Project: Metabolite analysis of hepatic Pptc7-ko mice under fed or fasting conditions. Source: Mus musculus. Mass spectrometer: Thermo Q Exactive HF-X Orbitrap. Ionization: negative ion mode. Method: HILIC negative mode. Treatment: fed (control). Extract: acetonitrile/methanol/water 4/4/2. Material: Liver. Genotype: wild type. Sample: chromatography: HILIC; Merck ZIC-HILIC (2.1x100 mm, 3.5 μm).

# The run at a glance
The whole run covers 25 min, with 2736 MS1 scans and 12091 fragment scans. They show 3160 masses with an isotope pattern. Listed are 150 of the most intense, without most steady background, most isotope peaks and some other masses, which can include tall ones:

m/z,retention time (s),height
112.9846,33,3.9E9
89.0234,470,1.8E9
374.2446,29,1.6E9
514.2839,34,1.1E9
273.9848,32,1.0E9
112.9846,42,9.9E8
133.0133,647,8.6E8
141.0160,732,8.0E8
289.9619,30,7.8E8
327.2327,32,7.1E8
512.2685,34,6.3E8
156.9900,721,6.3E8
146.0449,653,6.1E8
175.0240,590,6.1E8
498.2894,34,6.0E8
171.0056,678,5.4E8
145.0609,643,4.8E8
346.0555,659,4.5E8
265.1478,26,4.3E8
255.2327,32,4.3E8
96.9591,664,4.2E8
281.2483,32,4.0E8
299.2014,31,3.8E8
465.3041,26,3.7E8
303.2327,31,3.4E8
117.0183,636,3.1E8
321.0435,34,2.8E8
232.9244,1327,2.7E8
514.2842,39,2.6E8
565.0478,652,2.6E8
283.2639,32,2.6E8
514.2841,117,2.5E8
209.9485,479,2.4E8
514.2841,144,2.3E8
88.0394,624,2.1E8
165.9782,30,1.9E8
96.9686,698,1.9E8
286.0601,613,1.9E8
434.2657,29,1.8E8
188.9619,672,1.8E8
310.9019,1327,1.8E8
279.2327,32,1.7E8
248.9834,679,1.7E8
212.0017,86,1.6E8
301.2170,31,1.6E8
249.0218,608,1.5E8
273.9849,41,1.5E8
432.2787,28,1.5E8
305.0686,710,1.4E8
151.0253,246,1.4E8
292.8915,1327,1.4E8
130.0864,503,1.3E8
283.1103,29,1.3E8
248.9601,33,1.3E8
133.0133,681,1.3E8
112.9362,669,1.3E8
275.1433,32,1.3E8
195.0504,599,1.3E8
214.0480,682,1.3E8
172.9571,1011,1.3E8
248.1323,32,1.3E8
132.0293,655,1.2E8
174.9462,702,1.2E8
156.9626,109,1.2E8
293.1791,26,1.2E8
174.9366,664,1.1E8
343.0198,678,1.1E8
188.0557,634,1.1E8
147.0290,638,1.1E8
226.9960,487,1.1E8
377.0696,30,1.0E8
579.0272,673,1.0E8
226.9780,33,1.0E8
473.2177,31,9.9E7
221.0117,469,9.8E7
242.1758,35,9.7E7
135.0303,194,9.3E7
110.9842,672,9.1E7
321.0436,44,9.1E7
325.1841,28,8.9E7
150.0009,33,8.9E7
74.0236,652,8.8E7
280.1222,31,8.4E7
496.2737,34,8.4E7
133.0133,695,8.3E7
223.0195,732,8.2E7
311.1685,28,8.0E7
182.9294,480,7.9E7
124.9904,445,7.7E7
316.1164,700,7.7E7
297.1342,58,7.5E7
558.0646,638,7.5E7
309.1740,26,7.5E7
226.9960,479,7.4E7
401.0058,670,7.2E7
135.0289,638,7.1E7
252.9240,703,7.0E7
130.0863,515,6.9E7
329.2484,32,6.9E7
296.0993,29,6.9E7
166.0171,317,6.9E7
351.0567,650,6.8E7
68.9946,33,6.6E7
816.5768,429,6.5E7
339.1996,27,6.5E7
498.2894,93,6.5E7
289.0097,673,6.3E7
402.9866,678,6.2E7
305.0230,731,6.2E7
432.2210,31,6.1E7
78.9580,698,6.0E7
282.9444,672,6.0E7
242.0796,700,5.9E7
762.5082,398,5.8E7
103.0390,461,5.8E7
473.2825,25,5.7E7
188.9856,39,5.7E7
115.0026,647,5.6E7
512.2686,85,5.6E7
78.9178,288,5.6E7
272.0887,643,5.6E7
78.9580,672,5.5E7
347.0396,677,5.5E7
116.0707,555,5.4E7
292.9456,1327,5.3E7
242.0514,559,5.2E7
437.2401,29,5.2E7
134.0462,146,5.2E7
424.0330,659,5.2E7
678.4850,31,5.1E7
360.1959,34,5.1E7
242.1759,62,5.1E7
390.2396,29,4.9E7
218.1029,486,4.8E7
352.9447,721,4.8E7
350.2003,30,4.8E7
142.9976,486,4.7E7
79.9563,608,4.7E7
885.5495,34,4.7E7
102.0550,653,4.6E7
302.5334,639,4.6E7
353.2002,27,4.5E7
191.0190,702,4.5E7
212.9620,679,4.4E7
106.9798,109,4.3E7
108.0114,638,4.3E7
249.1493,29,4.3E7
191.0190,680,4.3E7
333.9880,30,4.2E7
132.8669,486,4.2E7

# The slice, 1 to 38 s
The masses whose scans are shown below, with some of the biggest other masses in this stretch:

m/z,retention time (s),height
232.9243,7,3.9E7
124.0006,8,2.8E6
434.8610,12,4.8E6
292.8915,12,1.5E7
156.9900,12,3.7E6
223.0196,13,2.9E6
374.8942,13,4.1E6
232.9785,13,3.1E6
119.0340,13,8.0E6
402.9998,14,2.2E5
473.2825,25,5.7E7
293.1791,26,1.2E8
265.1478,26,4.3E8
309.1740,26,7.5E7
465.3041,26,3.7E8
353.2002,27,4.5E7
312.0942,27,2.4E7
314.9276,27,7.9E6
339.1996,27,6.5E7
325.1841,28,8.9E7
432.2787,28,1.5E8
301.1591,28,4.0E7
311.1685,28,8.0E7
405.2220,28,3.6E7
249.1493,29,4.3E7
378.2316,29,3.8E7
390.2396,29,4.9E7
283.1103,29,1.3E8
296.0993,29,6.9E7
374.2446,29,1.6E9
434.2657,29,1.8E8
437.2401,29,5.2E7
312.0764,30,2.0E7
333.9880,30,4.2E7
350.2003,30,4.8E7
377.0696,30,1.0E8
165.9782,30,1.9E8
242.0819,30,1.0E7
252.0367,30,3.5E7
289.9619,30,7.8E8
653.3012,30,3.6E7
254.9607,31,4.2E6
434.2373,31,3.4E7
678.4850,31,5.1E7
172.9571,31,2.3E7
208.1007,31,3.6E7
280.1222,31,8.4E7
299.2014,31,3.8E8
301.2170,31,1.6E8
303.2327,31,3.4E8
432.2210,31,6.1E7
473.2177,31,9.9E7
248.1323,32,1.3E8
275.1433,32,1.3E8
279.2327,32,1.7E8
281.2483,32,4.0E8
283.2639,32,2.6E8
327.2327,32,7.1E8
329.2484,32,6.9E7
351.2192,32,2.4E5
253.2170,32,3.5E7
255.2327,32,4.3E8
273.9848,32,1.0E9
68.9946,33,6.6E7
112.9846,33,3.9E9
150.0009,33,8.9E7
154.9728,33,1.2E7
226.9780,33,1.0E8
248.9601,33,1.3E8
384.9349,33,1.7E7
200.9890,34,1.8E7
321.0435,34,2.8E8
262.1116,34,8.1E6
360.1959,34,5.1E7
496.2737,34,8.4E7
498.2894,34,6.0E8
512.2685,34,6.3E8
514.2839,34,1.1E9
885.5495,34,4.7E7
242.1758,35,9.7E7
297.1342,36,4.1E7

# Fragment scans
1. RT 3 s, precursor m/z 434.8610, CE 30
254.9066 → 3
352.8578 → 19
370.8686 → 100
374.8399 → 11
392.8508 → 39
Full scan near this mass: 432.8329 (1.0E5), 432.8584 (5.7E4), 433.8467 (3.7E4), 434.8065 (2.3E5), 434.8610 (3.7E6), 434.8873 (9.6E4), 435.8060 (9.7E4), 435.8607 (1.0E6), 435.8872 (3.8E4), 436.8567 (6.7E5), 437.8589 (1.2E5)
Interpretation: Reads as inorganic or metal-containing ion.

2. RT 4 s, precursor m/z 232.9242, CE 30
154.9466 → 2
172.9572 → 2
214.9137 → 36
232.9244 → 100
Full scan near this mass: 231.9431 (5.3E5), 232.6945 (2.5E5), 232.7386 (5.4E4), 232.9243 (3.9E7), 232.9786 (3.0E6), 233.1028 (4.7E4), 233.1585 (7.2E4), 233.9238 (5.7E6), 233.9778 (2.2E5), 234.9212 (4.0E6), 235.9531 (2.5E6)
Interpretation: Reads as inorganic or metal-containing ion.

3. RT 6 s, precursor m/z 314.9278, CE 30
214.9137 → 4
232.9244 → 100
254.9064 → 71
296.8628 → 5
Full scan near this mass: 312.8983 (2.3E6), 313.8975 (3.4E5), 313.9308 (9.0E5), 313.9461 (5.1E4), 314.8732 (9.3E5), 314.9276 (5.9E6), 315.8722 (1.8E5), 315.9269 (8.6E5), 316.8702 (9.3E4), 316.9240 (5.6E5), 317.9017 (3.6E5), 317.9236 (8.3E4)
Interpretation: Reads as inorganic or metal-containing ion.

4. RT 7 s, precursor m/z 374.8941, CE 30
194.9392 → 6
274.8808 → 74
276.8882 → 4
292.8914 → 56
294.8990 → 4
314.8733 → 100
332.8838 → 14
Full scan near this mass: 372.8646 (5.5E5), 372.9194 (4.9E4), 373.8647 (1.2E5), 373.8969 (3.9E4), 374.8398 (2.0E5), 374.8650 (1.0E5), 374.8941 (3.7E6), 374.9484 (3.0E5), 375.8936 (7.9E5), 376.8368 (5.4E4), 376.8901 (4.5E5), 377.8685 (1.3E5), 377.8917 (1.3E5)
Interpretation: Reads as inorganic or metal-containing ion.

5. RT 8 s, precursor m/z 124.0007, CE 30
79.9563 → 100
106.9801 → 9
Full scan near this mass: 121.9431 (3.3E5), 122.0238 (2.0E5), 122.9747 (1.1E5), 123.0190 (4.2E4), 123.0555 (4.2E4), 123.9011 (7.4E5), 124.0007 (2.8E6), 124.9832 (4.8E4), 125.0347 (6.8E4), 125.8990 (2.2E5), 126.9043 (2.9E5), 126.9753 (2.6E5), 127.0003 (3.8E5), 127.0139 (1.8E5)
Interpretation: Reads as inorganic or metal-containing ion. This scan alone may not settle the call.

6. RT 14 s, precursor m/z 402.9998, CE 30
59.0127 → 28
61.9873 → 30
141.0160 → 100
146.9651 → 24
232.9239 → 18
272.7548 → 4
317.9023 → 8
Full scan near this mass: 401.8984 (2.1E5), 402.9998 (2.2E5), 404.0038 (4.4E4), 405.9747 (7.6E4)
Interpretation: Likely salt cluster ion: C8H15O12PNa3-.

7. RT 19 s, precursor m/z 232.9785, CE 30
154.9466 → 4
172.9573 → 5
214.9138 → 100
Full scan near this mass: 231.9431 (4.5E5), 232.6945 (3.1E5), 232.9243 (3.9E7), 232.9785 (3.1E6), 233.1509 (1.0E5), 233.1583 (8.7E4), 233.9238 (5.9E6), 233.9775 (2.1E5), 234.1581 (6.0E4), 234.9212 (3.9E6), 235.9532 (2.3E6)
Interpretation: Reads as inorganic or metal-containing ion. The spectrum may be mixed.

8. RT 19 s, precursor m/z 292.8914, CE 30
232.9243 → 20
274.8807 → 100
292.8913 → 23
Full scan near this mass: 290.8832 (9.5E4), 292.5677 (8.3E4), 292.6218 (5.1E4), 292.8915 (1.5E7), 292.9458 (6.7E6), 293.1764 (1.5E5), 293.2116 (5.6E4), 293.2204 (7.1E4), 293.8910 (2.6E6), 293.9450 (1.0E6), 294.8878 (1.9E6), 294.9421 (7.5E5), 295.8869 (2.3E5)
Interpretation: Best ion formula, uncertain: C5H3Cl2O8S-. This scan alone may not settle the call.
Annotated peaks: 232.9243: C4H3Cl2O7- loss of COS; 274.8807: C5HCl2O7S- loss of H2O; 292.8913: C5H3Cl2O8S- (precursor)

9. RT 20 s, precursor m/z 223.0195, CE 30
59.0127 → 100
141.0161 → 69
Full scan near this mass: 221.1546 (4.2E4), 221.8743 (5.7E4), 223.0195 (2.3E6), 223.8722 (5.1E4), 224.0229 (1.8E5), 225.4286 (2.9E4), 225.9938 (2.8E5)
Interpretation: Likely salt cluster ion: C6H9O6Na2-.

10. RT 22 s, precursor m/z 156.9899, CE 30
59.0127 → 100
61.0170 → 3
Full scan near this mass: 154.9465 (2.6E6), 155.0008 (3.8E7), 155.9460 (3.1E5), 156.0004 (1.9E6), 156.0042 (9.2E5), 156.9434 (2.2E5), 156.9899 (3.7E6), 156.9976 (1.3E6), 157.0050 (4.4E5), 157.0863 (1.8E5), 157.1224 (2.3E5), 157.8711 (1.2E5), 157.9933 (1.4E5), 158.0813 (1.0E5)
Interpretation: Precursor loses H3PO4 to 59.0127.

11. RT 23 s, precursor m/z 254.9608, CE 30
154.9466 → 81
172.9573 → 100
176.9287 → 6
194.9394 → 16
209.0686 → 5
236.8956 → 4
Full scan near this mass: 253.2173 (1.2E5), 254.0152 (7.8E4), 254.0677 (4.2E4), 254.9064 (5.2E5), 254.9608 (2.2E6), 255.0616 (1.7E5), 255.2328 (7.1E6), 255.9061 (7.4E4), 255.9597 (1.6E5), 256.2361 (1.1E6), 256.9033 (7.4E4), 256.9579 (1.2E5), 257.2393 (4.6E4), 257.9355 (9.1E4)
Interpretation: Reads as inorganic or metal-containing ion. The spectrum may be mixed.

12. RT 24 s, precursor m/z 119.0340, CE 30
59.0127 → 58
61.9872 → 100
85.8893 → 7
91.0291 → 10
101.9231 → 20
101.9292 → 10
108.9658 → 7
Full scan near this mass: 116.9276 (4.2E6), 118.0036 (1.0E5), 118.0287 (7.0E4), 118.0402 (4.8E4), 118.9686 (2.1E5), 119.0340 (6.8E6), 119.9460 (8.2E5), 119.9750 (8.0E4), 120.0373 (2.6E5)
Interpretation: Possibly a dimer of the ion at 59.0127. Precursor loses C2H4O2 to 59.0127.

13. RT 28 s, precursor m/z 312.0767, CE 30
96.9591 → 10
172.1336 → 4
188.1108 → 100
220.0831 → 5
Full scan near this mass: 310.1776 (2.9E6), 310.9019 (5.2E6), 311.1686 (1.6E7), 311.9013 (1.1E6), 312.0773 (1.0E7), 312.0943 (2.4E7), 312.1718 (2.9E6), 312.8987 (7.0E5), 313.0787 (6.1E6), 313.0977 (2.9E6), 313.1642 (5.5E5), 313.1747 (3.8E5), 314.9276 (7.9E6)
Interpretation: No annotation. The spectrum may be mixed.

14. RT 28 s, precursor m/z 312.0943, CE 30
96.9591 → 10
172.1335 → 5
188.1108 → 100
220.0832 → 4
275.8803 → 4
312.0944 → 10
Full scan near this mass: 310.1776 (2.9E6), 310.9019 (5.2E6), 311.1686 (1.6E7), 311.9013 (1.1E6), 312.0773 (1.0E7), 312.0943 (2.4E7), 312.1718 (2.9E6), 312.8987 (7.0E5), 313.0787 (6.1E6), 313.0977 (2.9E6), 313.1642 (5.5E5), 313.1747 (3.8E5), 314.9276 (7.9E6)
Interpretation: Best ion formula, uncertain: C11H22NO5S2-. This ion alone may not settle the call.
Annotated peaks: 96.9591: HO4S-; 172.1335: C9H18NO2- loss of C2H4O3S2; 188.1108: C9H18NOS- loss of C2H4O4S; 312.0944: C11H22NO5S2- (precursor)

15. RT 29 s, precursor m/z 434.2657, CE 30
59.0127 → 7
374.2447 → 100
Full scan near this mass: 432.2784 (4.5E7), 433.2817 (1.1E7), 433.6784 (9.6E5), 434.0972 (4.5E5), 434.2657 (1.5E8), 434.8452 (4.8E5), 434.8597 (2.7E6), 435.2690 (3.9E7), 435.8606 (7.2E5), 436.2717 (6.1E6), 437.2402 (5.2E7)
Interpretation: C23H36N3O5-; most likely C21H33N3O3 as [M+CH3COO]-. No structure assigned.

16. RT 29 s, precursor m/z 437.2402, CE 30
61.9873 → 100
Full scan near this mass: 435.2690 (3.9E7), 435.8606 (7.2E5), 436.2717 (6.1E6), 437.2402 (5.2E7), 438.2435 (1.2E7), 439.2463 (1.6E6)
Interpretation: Elutes with scan 15, and together they fit one molecule, C21H33N3O3, as [M+CH3COO]- there and [M+NO3]- here. From this scan alone: Ranked ion formulas (unconfirmed): C21H33N4O6-, score 0.39.

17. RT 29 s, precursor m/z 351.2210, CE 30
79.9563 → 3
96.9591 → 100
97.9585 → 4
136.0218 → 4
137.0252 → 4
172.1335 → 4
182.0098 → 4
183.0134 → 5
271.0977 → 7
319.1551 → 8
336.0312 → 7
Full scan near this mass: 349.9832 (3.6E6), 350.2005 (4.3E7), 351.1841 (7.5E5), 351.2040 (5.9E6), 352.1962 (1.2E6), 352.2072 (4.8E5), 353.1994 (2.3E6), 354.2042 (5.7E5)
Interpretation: Best ion formula, uncertain: C17H35O5S-. This ion alone may not settle the call.
Annotated peaks: 96.9591: HO4S-

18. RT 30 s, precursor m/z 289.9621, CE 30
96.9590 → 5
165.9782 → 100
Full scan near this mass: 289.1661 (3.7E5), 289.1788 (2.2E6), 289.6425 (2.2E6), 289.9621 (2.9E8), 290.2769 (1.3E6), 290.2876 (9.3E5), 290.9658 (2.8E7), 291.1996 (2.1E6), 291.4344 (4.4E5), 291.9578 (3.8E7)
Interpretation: C9H8NO4S3-; most likely C9H9NO4S3 as [M-H]-. No structure assigned. Class: Benzothiazoles.
Ranked candidates for C9H9NO4S3 [M-H]-: O=S(=O)(O)OCCSc1nc2ccccc2s1 (in silico), p=0.21; not listed, p=0.79
Annotated peaks: 96.9590: HO4S- loss of C9H7NS2; 165.9782: C7H4NS2- loss of C2H4O4S

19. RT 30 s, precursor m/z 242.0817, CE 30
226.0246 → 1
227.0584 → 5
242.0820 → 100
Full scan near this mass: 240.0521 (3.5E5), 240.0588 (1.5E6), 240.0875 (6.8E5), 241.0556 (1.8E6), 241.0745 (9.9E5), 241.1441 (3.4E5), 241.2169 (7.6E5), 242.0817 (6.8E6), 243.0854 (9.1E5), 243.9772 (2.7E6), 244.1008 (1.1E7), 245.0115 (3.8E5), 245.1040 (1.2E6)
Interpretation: Composition C14H12NO3-; not identified further. This scan alone may not settle the call.

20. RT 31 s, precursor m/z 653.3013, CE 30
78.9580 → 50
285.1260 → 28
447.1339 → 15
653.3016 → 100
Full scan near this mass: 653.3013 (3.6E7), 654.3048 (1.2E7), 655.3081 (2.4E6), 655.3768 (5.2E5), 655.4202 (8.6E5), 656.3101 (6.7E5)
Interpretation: Ranked ion formulas (unconfirmed): C40H46O6P-, score 0.13.

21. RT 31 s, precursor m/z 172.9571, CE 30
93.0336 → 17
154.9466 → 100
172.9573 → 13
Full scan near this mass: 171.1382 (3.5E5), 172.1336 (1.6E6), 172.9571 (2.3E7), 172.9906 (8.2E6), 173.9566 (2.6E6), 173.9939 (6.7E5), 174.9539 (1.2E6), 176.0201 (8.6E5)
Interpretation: Reads as inorganic or metal-containing ion.

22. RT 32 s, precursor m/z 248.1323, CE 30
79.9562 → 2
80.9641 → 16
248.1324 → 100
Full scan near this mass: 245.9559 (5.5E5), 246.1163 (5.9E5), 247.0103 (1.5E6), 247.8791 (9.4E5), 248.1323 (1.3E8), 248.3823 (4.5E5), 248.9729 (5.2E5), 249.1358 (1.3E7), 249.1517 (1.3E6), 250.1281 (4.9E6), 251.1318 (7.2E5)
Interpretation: C11H22NO3S-; most likely C11H23NO3S as [M-H]-. No structure assigned. Class: Organic sulfonic acids and derivatives.
Annotated peaks: 80.9641: HO3S- loss of C11H21N; 248.1324: C11H22NO3S- (precursor)

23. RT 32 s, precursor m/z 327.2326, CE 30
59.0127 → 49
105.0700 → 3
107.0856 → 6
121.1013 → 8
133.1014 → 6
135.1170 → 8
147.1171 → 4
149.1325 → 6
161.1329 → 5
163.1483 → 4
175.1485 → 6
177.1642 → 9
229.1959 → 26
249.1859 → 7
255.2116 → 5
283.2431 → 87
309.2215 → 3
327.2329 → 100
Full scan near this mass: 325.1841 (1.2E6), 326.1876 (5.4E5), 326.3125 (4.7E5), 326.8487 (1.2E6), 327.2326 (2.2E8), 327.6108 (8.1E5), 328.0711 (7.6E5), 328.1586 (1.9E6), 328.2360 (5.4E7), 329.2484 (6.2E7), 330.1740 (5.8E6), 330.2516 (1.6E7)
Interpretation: Not annotated.

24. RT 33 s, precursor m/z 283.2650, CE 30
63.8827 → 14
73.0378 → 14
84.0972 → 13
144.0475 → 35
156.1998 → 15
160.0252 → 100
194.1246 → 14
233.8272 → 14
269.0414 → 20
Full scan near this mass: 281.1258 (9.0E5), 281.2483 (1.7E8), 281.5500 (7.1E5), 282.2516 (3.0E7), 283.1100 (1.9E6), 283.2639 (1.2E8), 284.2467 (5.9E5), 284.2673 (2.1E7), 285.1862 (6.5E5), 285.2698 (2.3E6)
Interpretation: Composition C18H35O2-; not identified further. This scan alone may not settle the call. Some main peaks are unassigned, so the spectrum may be mixed.

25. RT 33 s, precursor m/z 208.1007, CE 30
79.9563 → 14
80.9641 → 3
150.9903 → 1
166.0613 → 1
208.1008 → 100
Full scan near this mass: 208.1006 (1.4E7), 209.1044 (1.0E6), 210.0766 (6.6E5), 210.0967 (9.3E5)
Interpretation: C8H18NO3S-; most likely C8H19NO3S as [M-H]-. No structure assigned. This scan alone may not settle the call.
Annotated peaks: 80.9641: HO3S- loss of C8H17N; 208.1008: C8H18NO3S- (precursor)

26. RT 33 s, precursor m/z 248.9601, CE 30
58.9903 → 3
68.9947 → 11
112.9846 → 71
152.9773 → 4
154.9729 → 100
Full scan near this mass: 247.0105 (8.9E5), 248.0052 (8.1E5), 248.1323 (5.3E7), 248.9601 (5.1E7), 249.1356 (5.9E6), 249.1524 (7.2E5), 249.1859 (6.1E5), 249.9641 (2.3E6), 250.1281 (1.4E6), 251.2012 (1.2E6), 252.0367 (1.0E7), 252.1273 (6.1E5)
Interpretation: Reads as inorganic or metal-containing ion.

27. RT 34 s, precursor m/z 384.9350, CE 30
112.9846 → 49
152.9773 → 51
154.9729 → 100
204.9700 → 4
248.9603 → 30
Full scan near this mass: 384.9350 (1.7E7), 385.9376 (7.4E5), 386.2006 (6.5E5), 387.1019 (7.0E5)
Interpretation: Reads as inorganic or metal-containing ion.

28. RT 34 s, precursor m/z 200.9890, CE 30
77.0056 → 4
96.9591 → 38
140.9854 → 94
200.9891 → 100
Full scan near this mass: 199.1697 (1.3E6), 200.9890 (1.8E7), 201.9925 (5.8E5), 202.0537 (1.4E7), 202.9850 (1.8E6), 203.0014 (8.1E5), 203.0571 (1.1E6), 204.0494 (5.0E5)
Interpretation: Reads as inorganic or metal-containing ion.

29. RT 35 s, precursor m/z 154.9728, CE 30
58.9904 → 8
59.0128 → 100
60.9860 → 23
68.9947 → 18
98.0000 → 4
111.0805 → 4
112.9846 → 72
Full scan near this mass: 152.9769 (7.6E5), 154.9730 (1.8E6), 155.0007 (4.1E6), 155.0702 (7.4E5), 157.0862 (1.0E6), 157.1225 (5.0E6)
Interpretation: Likely salt cluster ion: C2H5O4NaK-. The spectrum may be mixed.

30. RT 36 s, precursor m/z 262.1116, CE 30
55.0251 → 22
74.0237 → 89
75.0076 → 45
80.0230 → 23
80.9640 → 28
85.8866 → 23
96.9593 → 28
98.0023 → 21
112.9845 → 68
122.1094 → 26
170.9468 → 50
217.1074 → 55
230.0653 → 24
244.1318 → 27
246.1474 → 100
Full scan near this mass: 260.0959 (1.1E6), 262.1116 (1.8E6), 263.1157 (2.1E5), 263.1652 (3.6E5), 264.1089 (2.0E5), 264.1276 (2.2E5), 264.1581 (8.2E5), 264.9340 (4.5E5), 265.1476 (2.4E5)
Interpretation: Best ion formula, uncertain: C11H20NO4S-. Some main peaks are unassigned, so the spectrum may be mixed.

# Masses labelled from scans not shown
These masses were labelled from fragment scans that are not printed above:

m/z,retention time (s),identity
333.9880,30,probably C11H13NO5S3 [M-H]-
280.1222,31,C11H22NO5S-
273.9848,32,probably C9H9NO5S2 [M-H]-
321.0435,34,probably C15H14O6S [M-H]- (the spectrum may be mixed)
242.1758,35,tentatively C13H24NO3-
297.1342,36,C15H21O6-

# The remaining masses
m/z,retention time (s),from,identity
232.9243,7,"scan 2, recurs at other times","probably an inorganic or metal-containing ion (perhaps background, or a peak's tail)"
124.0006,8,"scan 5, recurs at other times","probably an inorganic or metal-containing ion (perhaps background, or a peak's tail)"
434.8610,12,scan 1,probably an inorganic or metal-containing ion
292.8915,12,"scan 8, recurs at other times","tentatively C5H3Cl2O8S- (perhaps background, or a peak's tail)"
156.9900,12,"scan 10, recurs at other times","not assigned (perhaps background, or a peak's tail)"
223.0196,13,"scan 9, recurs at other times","probably a salt cluster ion (perhaps background, or a peak's tail)"
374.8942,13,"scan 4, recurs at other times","probably an inorganic or metal-containing ion (perhaps background, or a peak's tail)"
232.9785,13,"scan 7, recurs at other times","probably an inorganic or metal-containing ion (perhaps background, or a peak's tail)"
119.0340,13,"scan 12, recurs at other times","not assigned (perhaps background, or a peak's tail)"
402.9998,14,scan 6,probably a salt cluster ion
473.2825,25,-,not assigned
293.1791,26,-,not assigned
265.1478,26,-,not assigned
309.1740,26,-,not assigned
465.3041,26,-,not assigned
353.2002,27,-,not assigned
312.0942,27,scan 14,tentatively C11H22NO5S2-
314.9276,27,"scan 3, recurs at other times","probably an inorganic or metal-containing ion (perhaps background, or a peak's tail)"
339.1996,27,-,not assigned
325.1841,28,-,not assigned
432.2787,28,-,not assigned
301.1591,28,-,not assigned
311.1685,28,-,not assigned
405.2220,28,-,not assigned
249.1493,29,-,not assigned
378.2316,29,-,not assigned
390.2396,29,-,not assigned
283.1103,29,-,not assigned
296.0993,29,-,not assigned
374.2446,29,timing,probably [M-H]- of the molecule that gives 434.2657 (C21H33N3O3)
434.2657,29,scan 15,probably C21H33N3O3 [M+CH3COO]-
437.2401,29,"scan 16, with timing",probably [M+NO3]- of the molecule that gives 434.2657 (C21H33N3O3)
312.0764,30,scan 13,not assigned
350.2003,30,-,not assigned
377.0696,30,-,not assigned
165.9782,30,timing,probably an in-source fragment of the molecule that gives 289.9619 (C9H9NO4S3)
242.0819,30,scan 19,probably C14H12NO3-
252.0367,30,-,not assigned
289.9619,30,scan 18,probably C9H9NO4S3 [M-H]-
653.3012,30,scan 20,not assigned
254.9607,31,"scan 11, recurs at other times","probably an inorganic or metal-containing ion (perhaps background, or a peak's tail)"
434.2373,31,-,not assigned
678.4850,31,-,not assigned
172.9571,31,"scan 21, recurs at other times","probably an inorganic or metal-containing ion (perhaps background, or a peak's tail)"
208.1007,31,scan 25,probably C8H19NO3S [M-H]-
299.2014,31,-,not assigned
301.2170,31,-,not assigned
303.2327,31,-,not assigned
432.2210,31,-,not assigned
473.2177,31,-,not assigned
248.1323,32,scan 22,probably C11H23NO3S [M-H]-
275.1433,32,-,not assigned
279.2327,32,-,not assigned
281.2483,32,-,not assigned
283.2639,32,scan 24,probably C18H35O2- (the spectrum may be mixed)
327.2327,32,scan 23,not assigned
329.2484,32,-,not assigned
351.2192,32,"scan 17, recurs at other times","tentatively C17H35O5S- (perhaps background, or a peak's tail)"
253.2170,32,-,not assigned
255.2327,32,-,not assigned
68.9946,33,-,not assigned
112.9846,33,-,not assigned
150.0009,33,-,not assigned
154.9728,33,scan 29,probably a salt cluster ion
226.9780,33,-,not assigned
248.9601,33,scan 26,probably an inorganic or metal-containing ion
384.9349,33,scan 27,probably an inorganic or metal-containing ion
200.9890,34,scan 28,probably an inorganic or metal-containing ion
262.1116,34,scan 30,tentatively C11H20NO4S- (the spectrum may be mixed)
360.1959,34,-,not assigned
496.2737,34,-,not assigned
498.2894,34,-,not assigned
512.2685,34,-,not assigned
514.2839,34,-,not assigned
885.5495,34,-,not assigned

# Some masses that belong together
- At 29 s, 3 masses probably come from one molecule, C21H33N3O3: 434.2657 [M+CH3COO]-, 374.2446 [M-H]- and 437.2401 [M+NO3]-.
- At 30 s, 2 masses probably come from one molecule, C9H9NO4S3: 289.9619 [M-H]- and 165.9782 fragment.